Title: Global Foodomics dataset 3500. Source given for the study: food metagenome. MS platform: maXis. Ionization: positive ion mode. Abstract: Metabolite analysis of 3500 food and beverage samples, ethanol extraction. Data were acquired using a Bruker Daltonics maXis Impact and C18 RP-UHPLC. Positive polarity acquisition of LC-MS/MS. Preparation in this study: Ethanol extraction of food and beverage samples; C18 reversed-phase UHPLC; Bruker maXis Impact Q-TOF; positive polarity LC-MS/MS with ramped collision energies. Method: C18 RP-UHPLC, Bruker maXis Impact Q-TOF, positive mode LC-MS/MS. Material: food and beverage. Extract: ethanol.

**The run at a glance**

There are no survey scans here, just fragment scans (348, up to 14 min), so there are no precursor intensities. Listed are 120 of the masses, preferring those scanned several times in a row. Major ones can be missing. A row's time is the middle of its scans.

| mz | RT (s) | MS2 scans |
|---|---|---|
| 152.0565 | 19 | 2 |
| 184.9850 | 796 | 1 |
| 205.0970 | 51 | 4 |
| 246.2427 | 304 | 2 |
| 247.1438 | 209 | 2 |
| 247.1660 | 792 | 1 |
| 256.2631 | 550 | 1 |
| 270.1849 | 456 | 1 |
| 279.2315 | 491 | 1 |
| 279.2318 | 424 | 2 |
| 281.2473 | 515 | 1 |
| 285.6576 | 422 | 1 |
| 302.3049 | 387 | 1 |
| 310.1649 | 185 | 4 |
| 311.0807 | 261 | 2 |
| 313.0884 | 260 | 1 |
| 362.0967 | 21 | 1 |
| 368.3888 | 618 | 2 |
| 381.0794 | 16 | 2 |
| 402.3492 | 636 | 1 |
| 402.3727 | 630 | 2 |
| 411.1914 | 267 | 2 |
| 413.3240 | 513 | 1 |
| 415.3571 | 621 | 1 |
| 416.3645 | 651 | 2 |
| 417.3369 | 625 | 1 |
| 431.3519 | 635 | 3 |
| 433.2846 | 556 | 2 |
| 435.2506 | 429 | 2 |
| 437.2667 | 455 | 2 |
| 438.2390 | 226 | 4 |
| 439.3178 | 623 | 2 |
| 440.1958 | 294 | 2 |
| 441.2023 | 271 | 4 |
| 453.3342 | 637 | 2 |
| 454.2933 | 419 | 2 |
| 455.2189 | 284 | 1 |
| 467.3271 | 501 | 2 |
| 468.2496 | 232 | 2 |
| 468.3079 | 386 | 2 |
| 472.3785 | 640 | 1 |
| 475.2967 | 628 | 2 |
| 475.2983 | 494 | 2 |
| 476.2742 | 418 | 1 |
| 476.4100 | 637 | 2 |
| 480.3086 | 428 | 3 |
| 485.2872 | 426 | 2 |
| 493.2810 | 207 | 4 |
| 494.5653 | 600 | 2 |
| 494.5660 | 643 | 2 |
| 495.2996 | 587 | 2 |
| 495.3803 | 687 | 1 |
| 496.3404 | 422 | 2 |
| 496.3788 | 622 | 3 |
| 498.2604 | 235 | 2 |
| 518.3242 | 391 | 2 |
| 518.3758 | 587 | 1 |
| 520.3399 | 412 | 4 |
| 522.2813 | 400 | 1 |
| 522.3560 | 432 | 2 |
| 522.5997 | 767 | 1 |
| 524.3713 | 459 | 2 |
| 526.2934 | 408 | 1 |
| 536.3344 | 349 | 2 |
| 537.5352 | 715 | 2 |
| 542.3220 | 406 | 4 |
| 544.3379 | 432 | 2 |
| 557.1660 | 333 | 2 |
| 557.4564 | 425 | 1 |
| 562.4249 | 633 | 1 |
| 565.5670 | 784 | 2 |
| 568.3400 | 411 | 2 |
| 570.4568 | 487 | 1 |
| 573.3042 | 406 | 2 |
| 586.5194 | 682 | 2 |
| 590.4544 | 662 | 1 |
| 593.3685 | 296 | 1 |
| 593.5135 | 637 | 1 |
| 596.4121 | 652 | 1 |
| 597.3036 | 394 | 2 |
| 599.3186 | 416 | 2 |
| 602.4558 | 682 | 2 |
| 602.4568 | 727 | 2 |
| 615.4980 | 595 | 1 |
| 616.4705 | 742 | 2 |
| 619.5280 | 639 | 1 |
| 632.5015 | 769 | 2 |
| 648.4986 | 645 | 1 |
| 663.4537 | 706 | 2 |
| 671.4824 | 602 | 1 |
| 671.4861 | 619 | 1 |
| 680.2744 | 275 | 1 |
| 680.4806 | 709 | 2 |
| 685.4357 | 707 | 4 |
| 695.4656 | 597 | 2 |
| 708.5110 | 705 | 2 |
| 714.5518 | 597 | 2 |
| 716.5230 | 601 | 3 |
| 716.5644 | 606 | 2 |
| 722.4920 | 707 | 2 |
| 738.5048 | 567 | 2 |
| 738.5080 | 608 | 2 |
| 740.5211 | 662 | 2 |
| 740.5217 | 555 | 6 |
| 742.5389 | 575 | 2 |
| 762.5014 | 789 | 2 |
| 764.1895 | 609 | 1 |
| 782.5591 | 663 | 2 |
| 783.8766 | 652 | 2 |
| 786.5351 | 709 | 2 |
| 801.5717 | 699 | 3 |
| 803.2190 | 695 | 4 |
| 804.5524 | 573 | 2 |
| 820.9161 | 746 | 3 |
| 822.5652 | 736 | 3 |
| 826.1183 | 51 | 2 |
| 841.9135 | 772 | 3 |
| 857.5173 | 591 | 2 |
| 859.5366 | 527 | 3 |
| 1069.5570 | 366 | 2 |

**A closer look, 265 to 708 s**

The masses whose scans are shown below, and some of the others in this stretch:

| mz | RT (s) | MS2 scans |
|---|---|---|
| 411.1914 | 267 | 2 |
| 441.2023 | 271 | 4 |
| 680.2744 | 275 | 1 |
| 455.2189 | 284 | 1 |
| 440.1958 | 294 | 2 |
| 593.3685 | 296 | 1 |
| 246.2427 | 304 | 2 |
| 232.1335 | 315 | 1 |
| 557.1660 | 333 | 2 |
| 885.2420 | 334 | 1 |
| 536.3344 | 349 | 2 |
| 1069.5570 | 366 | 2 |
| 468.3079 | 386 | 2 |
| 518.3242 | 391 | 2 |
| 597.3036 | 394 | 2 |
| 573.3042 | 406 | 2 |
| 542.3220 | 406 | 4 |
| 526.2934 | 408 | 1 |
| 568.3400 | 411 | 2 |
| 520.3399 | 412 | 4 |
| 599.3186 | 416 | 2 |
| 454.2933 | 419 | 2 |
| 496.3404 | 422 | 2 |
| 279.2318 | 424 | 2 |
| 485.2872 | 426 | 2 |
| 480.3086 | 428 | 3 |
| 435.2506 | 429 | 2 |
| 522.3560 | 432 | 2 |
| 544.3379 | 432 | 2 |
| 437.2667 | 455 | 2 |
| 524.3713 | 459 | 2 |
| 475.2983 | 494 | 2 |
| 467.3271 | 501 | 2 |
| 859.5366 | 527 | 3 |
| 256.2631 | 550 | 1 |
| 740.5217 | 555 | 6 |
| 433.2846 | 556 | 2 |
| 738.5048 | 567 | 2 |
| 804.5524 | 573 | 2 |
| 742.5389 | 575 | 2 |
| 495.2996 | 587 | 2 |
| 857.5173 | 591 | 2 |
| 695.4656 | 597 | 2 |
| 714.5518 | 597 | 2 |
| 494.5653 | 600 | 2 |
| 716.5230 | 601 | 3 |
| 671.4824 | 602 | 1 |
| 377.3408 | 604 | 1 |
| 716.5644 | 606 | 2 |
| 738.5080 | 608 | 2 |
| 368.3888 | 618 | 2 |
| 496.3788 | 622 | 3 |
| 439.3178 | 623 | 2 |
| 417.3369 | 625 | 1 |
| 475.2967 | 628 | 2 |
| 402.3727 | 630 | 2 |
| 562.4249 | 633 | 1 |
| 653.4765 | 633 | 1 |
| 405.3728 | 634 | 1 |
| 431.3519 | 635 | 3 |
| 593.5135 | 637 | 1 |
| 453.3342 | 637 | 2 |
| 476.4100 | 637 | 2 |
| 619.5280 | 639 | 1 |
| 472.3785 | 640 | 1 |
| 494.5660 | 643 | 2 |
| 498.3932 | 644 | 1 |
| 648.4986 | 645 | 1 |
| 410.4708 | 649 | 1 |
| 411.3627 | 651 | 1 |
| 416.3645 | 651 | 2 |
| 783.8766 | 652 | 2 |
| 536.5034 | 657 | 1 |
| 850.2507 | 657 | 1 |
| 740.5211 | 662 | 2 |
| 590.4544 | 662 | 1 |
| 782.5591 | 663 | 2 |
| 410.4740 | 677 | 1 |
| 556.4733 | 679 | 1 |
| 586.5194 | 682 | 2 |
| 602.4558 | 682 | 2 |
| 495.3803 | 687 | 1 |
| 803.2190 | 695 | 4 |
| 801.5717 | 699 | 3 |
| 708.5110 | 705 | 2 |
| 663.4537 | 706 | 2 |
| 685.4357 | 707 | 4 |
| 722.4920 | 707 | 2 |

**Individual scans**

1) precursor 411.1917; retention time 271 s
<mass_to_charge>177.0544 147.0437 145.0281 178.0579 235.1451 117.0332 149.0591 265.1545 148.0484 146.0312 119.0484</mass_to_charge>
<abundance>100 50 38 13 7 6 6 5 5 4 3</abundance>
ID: Likely COc1cc(C=CC(=O)NCCCCNC(=O)C=Cc2ccc(O)cc2)ccc1O (C23H26N2O5, [M+H]+).
Peaks: 117.0332 C8H5O+; 145.0281 C9H5O2+; 147.0437 C9H7O2+ coumaroyl acylium; 149.0591 C9H9O2+; 177.0544 C10H9O3+ feruloyl acylium; 265.1545 C14H21N2O3+
Possible structures for C23H26N2O5 [M+H]+ (probability): COc1cc(C=CC(=O)NCCCCNC(=O)C=Cc2ccc(O)cc2)ccc1O (72%); Coumaroyl feruloylputrescine, COc1cc(C=CC(=O)N(CCCCN)C(=O)C=Cc2ccc(O)cc2)ccc1O (4%); not listed (24%)

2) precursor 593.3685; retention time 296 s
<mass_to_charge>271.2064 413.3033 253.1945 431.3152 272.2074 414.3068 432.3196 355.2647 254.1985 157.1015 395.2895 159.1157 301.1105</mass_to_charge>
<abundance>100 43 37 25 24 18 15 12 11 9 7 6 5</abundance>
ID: Tentatively CC1C2C(CC3C4CC=C5CC(O)CCC5(C)C4CCC32C)OC12CCC(C)(COC1OC(CO)C(O)C(O)C1O)O2 or a related isomer (C33H52O9, [M+H]+). Class: Steroids and steroid derivatives.
Peaks: 157.1015 C12H13+; 159.1157 C12H15+; 253.1945 C19H25+; 271.2064 C19H27O+; 413.3033 C27H41O3+; 431.3152 C27H43O4+

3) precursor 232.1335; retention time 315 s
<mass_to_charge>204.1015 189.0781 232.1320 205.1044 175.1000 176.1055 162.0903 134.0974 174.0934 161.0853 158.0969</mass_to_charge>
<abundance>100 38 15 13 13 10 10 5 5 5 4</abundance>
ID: Ion C14H18NO2+, likely [M+H]+ of C14H17NO2; structure open.
Peaks: 162.0903 C10H12NO+ (loss of C4H6O); 189.0781 C11H11NO2+•; 204.1015 C12H14NO2+ (loss of C2H4); 232.1320 precursor
Possible structures for C14H17NO2 [M+H]+ (probability): 6-ethoxy-2,2,4-trimethylquinolin-8-one, CCOC1=CC(=O)C2=NC(C)(C)C=C(C)C2=C1 (17%); not listed (83%)

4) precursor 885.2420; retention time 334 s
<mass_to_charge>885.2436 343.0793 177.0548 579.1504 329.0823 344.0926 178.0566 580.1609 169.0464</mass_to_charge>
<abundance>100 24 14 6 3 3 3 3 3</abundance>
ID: Ion C40H46NaO21+, likely [M+Na]+ of C40H46O21; structure open.
Peaks: 169.0464 C6H10NaO4+; 177.0548 C10H9O3+; 885.2436 precursor

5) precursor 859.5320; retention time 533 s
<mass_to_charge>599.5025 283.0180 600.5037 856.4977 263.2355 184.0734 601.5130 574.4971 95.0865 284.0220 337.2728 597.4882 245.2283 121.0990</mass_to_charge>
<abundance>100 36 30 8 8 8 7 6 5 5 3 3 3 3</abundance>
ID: A weak lead: PI 36:4, C45H79O13P, [M+H]+.
Peaks: 263.2355 C18H31O+; 599.5025 C39H67O4+

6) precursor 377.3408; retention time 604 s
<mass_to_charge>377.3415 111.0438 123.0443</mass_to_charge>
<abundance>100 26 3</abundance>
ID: Ion C25H45O2+, likely [M+H]+ of C25H44O2; structure open. A better scan would help confirm this.
Peaks: 111.0438 C6H7O2+; 123.0443 C7H7O2+; 377.3415 precursor
Possible structures for C25H44O2 [M+H]+ (probability): 4-nonadecoxyphenol, CCCCCCCCCCCCCCCCCCCOc1ccc(O)cc1 (7%); 3-nonadecoxyphenol, CCCCCCCCCCCCCCCCCCCOc1cccc(O)c1 (4%); not listed (89%)

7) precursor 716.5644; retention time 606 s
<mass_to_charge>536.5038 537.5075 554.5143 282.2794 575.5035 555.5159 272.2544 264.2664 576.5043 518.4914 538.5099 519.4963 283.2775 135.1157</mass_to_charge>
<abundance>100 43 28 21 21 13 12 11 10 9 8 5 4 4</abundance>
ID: Ion C40H78NO9+, likely [M+H]+ of C40H77NO9; structure open. Class: Sphingolipids.
Peaks: 282.2794 C18H36NO+; 518.4914 C34H64NO2+; 536.5038 C34H66NO3+; 554.5143 C34H68NO4+; 575.5035 C37H67O4+

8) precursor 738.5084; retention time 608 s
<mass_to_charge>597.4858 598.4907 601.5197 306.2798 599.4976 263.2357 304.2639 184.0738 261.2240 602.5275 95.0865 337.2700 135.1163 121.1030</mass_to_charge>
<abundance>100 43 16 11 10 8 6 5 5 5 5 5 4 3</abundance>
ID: Composition C41H73NO8P+; not identified further.
Peaks: 184.0738 C5H15NO4P+; 263.2357 C18H31O+; 304.2639 C20H34NO+; 306.2798 C20H36NO+; 597.4858 C39H65O4+; 601.5197 C39H69O4+

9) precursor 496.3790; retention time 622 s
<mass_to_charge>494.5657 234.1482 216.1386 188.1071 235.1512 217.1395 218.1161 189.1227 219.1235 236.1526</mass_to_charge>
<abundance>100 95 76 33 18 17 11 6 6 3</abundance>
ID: Ion C32H50NO3+, likely [M+H]+ of C32H49NO3; structure open. A better scan would help confirm this.
Peaks: 188.1071 C12H14NO+; 216.1386 C14H18NO+; 234.1482 C14H20NO2+

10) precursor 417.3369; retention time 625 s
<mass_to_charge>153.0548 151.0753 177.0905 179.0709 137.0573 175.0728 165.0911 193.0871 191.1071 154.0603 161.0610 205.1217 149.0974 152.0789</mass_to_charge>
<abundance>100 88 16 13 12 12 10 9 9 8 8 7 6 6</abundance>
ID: Ranked ion formulas (unconfirmed): C27H45O3+ 0.83. Under C27H45O3+: peaks explained: 205.1217 C13H17O2+, 191.1071 C12H15O2+, 179.0709 C10H11O3+, 177.0905 C11H13O2+, 165.0911 C10H13O2+, 153.0548 C8H9O3+, 151.0753 C9H11O2+. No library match.

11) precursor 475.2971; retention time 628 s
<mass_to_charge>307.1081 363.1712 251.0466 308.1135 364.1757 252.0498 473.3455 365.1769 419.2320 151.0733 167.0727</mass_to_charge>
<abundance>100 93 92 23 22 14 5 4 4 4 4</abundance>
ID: Ion C28H44O4P+, likely [M+H]+ of C28H43O4P; structure open.
Peaks: 251.0466 C12H12O4P+; 307.1081 C16H20O4P+; 363.1712 C20H28O4P+

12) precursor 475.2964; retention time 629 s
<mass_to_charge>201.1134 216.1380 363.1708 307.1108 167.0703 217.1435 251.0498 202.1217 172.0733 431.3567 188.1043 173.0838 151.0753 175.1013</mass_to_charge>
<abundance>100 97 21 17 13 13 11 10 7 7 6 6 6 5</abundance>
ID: Composition C28H44O4P+; not identified further. A better scan would help confirm this.

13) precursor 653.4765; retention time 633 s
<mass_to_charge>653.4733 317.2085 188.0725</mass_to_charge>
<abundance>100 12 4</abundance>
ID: Tentative composition C39H66NaO6+.
Peaks: 317.2085 C18H30NaO3+; 653.4733 precursor

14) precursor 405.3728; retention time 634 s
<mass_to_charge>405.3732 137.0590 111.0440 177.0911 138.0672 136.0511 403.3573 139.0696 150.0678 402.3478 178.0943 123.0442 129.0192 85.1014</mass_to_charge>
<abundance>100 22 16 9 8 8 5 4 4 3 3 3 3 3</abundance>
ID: Tentatively 5-henicosylbenzene-1,3-diol, CCCCCCCCCCCCCCCCCCCCCc1cc(O)cc(O)c1 or a related isomer (C27H48O2, [M+H]+).
Peaks: 85.1014 C6H13+; 111.0440 C6H7O2+; 123.0442 C7H7O2+; 137.0590 C8H9O2+; 138.0672 C8H10O2+•; 405.3732 precursor

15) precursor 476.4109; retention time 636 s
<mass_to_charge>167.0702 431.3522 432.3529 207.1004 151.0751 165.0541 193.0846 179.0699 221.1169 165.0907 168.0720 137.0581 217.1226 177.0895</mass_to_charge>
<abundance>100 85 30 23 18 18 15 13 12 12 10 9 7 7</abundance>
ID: Precursor loses C2H7N to 431.3522. Ranked ion formulas (unconfirmed): C30H54NO3+ 0.48. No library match.

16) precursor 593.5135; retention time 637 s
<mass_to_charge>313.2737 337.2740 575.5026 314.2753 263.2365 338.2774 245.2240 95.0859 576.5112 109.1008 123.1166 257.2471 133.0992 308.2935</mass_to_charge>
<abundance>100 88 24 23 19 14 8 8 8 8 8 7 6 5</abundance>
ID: Tentative composition C37H69O5+.
Peaks: 95.0859 C7H11+; 109.1008 C8H13+; 123.1166 C9H15+; 257.2471 C16H33O2+; 263.2365 C18H31O+; 313.2737 C19H37O3+; 337.2740 C21H37O3+; 575.5026 C37H67O4+ (loss of H2O)

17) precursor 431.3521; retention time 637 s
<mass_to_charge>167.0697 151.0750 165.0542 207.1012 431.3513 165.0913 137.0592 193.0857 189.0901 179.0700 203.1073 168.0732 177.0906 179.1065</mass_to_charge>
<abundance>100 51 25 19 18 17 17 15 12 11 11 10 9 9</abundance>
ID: Tentative composition C28H47O3+.
Peaks: 137.0592 C8H9O2+; 151.0750 C9H11O2+; 165.0542 C9H9O3+; 165.0913 C10H13O2+; 167.0697 C9H11O3+; 177.0906 C11H13O2+; 179.0700 C10H11O3+; 179.1065 C11H15O2+; 189.0901 C12H13O2+; 193.0857 C11H13O3+; 203.1073 C13H15O2+; 207.1012 C12H15O3+; 431.3513 precursor

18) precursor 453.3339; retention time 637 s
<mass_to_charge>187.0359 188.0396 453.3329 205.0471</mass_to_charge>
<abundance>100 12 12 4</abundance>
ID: Tentative composition C28H46NaO3+.
Peaks: 187.0359 C9H8NaO3+; 453.3329 precursor
Possible structures for C28H46O3 [M+Na]+ (probability): Cc1c(O)cc2c(c1C=O)OC(C)(CCCC(C)CCCC(C)CCCC(C)C)CC2 (11%); Cc1cc(O)c(C=O)c2c1OC(C)(CCCC(C)CCCC(C)CCCC(C)C)CC2 (10%); CC(=O)c1c(O)ccc2c1OC(C)(CCCC(C)CCCC(C)CCCC(C)C)CC2 (6%); CC(=O)c1cc2c(cc1O)OC(C)(CCCC(C)CCCC(C)CCCC(C)C)CC2 (4%); not listed (69%)

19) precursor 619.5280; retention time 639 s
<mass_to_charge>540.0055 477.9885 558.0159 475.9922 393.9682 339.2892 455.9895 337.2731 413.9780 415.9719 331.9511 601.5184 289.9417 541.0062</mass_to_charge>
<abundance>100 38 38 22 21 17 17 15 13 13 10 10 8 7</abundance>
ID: Tentative composition C39H71O5+. Much of the strong signal is not assigned to this ion.

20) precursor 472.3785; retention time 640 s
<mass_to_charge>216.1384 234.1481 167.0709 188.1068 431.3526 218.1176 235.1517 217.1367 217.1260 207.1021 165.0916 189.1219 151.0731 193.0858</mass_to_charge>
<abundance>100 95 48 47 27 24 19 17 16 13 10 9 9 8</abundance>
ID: Tentative composition C30H50NO3+.
Peaks: 165.0916 C10H13O2+; 167.0709 C9H11O3+; 188.1068 C12H14NO+; 193.0858 C11H13O3+; 207.1021 C12H15O3+; 216.1384 C14H18NO+; 218.1176 C13H16NO2+; 234.1481 C14H20NO2+; 431.3526 C28H47O3+ (loss of C2H3N)

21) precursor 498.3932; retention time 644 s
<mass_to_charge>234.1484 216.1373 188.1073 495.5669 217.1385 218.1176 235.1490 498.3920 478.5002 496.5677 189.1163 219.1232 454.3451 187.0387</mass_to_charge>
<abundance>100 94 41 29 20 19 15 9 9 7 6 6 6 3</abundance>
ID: Tentative composition C32H52NO3+.
Peaks: 188.1073 C12H14NO+; 216.1373 C14H18NO+; 218.1176 C13H16NO2+; 234.1484 C14H20NO2+; 498.3920 precursor

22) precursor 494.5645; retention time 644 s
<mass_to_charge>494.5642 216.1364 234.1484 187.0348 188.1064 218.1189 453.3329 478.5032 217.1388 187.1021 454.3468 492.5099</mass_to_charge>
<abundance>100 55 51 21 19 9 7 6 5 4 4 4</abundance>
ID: Tentative composition C34H72N+. A better scan would help confirm this. Much of the strong signal is not assigned to this ion.

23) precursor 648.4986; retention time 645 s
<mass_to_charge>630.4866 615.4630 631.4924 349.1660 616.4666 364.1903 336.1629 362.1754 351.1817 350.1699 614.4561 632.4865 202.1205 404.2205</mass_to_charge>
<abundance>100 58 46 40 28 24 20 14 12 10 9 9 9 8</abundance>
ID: Tentative composition C42H66NO4+.
Peaks: 349.1660 C22H23NO3+•; 351.1817 C22H25NO3+•; 364.1903 C23H26NO3+; 614.4561 C41H60NO3+; 615.4630 C41H61NO3+•; 630.4866 C42H64NO3+ (loss of H2O)

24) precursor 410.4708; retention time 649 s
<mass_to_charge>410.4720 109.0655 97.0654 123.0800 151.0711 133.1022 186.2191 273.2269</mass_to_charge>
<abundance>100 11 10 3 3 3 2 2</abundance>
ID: Tentative composition C28H60N+. A better scan would help confirm this.

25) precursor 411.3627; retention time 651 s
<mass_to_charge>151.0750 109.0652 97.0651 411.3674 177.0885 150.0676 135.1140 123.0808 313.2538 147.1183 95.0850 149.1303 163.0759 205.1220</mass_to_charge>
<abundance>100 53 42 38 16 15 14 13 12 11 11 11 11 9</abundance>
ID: Composition C29H47O+; not identified further. A better scan would help confirm this.

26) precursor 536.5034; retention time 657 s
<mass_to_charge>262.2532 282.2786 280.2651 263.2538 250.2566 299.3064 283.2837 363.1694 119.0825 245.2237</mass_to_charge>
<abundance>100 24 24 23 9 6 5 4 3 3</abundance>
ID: Ion C34H66NO3+, likely [M+H]+ of C34H65NO3; structure open. A better scan would help confirm this.
Peaks: 262.2532 C18H32N+; 282.2786 C18H36NO+

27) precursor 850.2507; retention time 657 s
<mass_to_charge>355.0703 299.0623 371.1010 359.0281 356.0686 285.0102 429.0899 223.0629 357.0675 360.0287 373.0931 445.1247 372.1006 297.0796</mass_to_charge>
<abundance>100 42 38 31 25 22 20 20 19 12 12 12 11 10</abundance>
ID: Likely siloxane background ion.

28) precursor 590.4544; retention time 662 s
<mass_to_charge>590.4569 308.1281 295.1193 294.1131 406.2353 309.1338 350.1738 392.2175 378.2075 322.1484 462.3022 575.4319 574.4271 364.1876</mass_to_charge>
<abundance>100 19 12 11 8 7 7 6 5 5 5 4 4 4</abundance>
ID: Ranked ion formulas (unconfirmed): C32H65NO6P+ 0.46. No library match.

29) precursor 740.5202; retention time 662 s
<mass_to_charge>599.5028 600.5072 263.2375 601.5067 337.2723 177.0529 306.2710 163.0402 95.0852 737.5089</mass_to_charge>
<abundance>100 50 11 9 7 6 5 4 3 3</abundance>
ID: Level 3: PE 36:4 | C41H74NO8P | [M+H]+. Only the total of carbons and double bonds is known.
Peaks: 263.2375 C18H31O+; 337.2723 C21H37O3+; 599.5028 C39H67O4+

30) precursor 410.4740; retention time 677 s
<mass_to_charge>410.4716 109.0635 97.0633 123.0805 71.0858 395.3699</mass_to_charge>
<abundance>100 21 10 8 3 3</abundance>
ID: By mass alone: 123.0805 C8H11O+, 71.0858 C5H11+. No formula scored well. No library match.

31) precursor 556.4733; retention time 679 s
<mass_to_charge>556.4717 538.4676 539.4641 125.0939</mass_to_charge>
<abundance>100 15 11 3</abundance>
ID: Tentative composition C36H62NO3+. A better scan would help confirm this.

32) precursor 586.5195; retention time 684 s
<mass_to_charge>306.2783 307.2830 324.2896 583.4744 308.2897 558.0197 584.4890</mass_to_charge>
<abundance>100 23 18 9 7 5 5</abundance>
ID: Ion C38H68NO3+, likely [M+H]+ of C38H67NO3; structure open. Class: Fatty Acyls.
Peaks: 306.2783 C20H36NO+; 324.2896 C20H38NO2+
Possible structures for C38H67NO3 [M+H]+ (probability): CCCCCC=CCC=CCCCCCCCC(=O)NCCOC(=O)CCCCCCCC=CCC=CCCCCC (in silico) (18%); CCCCCC=CCC=CCCCCCCCC(=O)N(CCO)C(=O)CCCCCCCC=CCC=CCCCCC (4%); not listed (78%)

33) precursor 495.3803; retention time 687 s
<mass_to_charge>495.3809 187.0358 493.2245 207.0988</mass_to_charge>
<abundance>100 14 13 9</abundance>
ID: Tentative composition C31H52NaO3+.
Peaks: 187.0358 C9H8NaO3+; 207.0988 C10H16NaO3+; 495.3809 precursor

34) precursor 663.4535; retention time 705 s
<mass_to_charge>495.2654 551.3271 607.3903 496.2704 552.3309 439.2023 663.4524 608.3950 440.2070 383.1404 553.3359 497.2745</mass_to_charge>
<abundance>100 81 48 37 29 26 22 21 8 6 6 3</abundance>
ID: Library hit: Tris(2,4-di-tert-butylphenyl)phosphate; C42H63O4P; [M+H]+; CC(C)(C)c1ccc(OP(=O)(Oc2ccc(C(C)(C)C)cc2C(C)(C)C)Oc2ccc(C(C)(C)C)cc2C(C)(C)C)c(C(C)(C)C)c1. A positional isomer or stereoisomer could give the same spectrum.
Peaks: 383.1404 C22H24O4P+; 439.2023 C26H32O4P+; 495.2654 C30H40O4P+; 551.3271 C34H48O4P+; 607.3903 C38H56O4P+ (loss of C4H8); 663.4524 precursor

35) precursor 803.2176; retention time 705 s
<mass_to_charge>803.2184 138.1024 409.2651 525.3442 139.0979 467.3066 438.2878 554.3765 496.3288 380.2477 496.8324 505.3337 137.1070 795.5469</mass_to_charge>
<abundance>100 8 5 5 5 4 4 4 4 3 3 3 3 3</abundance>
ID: By mass alone: 138.1024 C7H12N3+, 137.1070 C8H13N2+. No formula scored well. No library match.

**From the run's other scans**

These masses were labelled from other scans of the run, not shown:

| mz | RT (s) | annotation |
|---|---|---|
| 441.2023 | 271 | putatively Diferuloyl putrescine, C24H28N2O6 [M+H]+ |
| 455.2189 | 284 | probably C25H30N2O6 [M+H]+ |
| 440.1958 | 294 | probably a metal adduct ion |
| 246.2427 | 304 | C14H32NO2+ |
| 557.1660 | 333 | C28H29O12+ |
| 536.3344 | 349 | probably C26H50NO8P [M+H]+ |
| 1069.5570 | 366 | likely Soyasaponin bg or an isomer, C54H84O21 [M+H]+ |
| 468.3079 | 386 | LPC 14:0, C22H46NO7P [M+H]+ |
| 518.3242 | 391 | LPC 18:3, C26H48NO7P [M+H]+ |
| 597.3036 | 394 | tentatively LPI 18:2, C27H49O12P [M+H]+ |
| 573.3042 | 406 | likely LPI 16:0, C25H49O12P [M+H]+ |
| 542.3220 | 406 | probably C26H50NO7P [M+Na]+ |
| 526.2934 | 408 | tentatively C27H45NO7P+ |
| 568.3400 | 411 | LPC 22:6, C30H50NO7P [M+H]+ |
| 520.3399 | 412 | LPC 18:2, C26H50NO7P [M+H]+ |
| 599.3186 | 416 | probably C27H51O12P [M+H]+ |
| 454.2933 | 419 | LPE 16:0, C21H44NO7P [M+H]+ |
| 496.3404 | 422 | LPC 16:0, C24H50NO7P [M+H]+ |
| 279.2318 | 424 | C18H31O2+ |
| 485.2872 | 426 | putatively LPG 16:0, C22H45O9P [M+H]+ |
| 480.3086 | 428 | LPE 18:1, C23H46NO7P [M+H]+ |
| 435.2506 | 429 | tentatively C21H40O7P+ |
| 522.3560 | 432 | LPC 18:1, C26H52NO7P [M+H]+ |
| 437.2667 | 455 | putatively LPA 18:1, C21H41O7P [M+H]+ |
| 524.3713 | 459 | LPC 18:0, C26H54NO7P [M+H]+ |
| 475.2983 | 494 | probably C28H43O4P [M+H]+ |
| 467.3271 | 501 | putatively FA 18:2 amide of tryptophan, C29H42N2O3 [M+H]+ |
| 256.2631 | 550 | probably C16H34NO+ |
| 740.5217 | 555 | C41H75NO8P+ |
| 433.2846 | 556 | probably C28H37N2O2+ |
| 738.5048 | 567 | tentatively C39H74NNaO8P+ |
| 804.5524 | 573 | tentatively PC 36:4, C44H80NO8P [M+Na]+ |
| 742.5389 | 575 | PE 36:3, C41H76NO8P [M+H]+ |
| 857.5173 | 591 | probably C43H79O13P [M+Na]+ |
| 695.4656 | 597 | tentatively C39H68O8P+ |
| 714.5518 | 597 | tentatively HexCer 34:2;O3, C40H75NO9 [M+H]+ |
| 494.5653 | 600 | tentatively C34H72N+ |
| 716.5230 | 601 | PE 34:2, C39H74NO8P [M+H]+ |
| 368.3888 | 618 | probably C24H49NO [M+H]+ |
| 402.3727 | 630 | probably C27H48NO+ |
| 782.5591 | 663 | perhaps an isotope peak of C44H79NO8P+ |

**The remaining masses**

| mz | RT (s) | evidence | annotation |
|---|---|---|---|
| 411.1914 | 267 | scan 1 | likely COc1cc(C=CC(=O)NCCCCNC(=O)C=Cc2ccc(O)cc2)ccc1O, C23H26N2O5 [M+H]+ |
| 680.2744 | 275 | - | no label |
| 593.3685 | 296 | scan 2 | tentatively CC1C2C(CC3C4CC=C5CC(O)CCC5(C)C4CCC32C)OC12CCC(C)(COC1OC(CO)C(O)C(O)C1O)O2 or an isomer, C33H52O9 [M+H]+ |
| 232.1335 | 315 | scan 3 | probably C14H17NO2 [M+H]+ |
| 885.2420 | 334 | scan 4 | probably C40H46O21 [M+Na]+ |
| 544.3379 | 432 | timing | probably [M+Na]+ of the molecule that gives 522.3560 (LPC 18:1) |
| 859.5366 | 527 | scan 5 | tentatively PI 36:4, C45H79O13P [M+H]+ |
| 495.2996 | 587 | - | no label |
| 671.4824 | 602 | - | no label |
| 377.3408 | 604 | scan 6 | probably C25H44O2 [M+H]+ |
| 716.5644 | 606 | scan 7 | probably C40H77NO9 [M+H]+ |
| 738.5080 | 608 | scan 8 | C41H73NO8P+ |
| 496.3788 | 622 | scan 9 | probably C32H49NO3 [M+H]+ |
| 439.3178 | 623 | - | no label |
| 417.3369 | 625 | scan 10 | no label |
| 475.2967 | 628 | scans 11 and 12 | probably C28H43O4P [M+H]+ |
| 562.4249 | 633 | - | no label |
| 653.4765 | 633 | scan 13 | tentatively C39H66NaO6+ |
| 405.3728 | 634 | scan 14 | tentatively 5-henicosylbenzene-1,3-diol or an isomer, C27H48O2 [M+H]+ |
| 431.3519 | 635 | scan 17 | tentatively C28H47O3+ |
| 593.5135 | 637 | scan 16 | tentatively C37H69O5+ |
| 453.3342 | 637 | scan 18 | tentatively C28H46NaO3+ |
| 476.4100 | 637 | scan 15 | no label |
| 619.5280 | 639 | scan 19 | tentatively C39H71O5+ (the spectrum may be mixed) |
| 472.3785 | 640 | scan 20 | tentatively C30H50NO3+ |
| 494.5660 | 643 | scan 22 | tentatively C34H72N+ (the spectrum may be mixed) |
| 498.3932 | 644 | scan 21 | tentatively C32H52NO3+ |
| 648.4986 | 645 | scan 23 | tentatively C42H66NO4+ |
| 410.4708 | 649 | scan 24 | tentatively C28H60N+ |
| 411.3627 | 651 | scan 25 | probably C29H47O+ |
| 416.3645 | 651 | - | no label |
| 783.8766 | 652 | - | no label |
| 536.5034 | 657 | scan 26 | probably C34H65NO3 [M+H]+ |
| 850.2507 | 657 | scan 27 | probably a siloxane background ion |
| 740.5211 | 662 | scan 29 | PE 36:4, C41H74NO8P [M+H]+ |
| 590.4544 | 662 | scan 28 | no label |
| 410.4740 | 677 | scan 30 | no label |
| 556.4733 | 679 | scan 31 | tentatively C36H62NO3+ |
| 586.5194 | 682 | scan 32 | probably C38H67NO3 [M+H]+ |
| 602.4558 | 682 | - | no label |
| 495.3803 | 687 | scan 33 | tentatively C31H52NaO3+ |
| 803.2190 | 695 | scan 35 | no label |
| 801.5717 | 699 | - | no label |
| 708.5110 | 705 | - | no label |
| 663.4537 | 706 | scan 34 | putatively Tris(2,4-di-tert-butylphenyl)phosphate, C42H63O4P [M+H]+, usually a lab contaminant |
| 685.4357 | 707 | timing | probably [M+Na]+ of the molecule that gives 663.4537 (putatively Tris(2,4-di-tert-butylphenyl)phosphate), usually a lab contaminant |
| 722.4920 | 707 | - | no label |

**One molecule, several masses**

- At 432 s, 2 masses probably come from one molecule, LPC 18:1 (C26H52NO7P): 522.3560 [M+H]+ and 544.3379 [M+Na]+.
- At 706 s, 2 masses probably come from one molecule, putatively Tris(2,4-di-tert-butylphenyl)phosphate (C42H63O4P), usually a lab contaminant: 663.4537 [M+H]+ and 685.4357 [M+Na]+.